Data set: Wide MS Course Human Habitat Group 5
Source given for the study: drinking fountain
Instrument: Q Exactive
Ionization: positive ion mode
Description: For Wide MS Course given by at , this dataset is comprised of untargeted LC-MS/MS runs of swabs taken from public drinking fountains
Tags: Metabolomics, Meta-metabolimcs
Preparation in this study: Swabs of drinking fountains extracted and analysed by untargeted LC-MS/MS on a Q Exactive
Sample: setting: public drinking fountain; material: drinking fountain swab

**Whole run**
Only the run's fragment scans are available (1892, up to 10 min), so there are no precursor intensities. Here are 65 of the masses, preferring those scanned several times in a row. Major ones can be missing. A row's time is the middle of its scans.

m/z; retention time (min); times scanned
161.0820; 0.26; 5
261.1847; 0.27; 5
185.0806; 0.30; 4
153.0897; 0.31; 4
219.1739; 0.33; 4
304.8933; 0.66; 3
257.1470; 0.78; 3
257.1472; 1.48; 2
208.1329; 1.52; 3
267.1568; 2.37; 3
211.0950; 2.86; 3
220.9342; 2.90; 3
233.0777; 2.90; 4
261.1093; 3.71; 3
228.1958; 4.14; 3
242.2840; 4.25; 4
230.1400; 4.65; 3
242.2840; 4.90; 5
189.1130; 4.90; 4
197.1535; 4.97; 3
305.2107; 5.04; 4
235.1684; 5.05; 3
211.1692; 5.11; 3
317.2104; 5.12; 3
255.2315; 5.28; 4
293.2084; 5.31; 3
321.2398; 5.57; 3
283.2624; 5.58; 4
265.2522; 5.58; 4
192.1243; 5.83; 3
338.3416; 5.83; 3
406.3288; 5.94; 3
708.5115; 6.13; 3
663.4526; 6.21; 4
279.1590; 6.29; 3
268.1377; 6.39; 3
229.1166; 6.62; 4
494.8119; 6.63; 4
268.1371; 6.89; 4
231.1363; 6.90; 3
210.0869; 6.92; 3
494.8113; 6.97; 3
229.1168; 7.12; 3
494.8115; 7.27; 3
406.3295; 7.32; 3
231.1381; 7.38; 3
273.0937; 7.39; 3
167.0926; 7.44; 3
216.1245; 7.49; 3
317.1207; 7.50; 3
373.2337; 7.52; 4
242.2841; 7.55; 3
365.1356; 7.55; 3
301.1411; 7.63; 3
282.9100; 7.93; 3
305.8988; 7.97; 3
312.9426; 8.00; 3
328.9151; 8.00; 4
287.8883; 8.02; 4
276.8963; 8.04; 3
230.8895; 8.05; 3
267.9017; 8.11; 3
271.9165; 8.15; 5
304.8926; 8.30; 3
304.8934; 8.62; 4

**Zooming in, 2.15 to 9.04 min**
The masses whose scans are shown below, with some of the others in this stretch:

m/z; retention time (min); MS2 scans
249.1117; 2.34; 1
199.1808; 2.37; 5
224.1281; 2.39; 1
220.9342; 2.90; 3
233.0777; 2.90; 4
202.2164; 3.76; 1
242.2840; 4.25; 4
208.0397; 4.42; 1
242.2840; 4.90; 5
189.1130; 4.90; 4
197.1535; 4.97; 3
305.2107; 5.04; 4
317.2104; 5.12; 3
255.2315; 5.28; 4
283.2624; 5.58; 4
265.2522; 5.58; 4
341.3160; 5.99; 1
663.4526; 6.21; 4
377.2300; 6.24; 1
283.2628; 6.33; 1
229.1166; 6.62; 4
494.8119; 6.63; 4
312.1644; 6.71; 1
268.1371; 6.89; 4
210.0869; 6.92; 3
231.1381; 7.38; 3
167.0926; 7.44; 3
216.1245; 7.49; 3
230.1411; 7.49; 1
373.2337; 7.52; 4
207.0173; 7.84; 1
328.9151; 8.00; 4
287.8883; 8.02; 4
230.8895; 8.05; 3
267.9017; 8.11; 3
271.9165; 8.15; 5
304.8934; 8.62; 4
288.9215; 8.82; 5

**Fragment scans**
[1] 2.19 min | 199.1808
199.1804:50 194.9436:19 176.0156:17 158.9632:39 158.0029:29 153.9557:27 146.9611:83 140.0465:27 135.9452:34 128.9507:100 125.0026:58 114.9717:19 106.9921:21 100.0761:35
Ion formula probably C11H23N2O+. This spectrum alone may not be enough to confirm it. Much of the strong signal is not assigned to this ion.

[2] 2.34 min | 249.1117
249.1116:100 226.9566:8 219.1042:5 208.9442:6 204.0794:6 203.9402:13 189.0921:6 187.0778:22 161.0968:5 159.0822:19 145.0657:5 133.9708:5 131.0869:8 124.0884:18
Ion formula probably C14H17O4+.

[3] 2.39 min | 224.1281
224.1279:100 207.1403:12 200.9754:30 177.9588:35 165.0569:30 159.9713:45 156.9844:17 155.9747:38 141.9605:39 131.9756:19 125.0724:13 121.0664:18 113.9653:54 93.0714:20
Ion formula probably C12H18NO3+. This spectrum alone may not be enough to confirm it. Much of the strong signal is not assigned to this ion.

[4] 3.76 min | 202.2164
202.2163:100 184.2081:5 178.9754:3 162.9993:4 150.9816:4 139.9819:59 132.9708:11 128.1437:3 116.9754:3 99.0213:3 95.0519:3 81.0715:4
Ion formula probably C12H28NO+. This spectrum alone may not be enough to confirm it.

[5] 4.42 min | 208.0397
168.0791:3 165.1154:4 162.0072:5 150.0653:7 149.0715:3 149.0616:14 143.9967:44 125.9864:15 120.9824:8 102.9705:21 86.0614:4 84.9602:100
Likely calcium adduct ion: CaC7H10N3O2+.

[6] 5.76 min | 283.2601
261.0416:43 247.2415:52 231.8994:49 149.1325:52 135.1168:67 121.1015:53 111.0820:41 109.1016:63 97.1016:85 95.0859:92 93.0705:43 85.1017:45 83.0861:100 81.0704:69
By mass alone: 83.0861 C6H11+, 81.0704 C6H9+.

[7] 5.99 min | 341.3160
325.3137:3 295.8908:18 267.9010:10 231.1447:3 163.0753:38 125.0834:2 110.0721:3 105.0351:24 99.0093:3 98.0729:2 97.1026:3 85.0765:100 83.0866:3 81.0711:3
Candidate ion formulas, none certain: C20H41N2O2+ 0.42. By mass alone: 85.0765 C4H9N2+.

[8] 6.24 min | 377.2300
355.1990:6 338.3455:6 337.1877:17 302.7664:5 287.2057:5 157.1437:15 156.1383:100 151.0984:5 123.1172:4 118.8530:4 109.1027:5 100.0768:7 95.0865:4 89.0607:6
By mass alone: 156.1383 C9H18NO+, 151.0984 C7H11N4+.

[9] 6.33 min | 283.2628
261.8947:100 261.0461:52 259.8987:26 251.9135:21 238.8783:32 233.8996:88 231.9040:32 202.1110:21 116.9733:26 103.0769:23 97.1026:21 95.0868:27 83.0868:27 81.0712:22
Composition C18H35O2+; not identified further. This scan alone may not settle the call. Much of the strong signal is not assigned to this ion.

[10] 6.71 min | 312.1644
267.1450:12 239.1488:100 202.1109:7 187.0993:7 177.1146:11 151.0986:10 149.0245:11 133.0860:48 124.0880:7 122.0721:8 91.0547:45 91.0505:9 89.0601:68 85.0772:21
Candidate ion formulas, none certain: C12H26NO8+ 0.49. Precursor loses CH3NO to 267.1450. By mass alone: 133.0860 C6H13O3+, 91.0547 C7H7+, 89.0601 C4H9O2+.

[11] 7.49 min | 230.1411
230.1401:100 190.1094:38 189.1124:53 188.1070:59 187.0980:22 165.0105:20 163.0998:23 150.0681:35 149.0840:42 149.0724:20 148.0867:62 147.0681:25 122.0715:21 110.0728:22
By mass alone: 122.0715 C6H8N3+.

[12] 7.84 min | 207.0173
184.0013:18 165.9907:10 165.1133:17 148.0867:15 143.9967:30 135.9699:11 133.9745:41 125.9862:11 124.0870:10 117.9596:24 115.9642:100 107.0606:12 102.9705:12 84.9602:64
Reads as inorganic or metal-containing ion.

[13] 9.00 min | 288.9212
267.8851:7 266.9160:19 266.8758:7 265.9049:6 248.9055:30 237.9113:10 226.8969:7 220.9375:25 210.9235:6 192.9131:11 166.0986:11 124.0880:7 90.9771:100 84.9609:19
Reads as inorganic or metal-containing ion.

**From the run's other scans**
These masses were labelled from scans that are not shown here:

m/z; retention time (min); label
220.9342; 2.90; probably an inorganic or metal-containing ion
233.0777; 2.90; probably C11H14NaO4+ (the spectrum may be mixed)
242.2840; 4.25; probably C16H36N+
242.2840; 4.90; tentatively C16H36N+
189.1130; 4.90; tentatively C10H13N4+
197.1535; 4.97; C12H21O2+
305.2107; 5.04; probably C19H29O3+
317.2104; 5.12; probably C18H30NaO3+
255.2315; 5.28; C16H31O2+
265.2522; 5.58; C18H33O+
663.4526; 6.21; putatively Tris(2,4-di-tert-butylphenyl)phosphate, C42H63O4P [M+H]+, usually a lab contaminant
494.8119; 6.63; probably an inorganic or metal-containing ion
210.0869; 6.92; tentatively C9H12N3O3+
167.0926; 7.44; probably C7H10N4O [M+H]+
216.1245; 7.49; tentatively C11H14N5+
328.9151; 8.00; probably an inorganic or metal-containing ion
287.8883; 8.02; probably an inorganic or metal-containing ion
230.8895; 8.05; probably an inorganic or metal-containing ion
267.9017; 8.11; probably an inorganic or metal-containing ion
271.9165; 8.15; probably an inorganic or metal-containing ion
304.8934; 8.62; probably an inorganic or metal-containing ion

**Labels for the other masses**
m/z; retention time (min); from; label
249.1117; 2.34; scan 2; tentatively C14H17O4+
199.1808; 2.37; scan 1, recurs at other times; tentatively C11H23N2O+ (the spectrum may be mixed) (perhaps background, or a peak's tail)
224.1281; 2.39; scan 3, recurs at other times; tentatively C12H18NO3+ (the spectrum may be mixed) (perhaps background, or a peak's tail)
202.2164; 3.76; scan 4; tentatively C12H28NO+
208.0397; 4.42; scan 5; probably a calcium adduct ion
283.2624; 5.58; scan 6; not assigned
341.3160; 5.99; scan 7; not assigned
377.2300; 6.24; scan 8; not assigned
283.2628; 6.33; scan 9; probably C18H35O2+ (the spectrum may be mixed)
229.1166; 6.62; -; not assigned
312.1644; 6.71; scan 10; not assigned
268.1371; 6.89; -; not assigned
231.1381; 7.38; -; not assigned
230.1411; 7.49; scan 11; not assigned
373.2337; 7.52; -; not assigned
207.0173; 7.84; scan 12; probably an inorganic or metal-containing ion
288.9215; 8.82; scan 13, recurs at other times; probably an inorganic or metal-containing ion (perhaps background, or a peak's tail)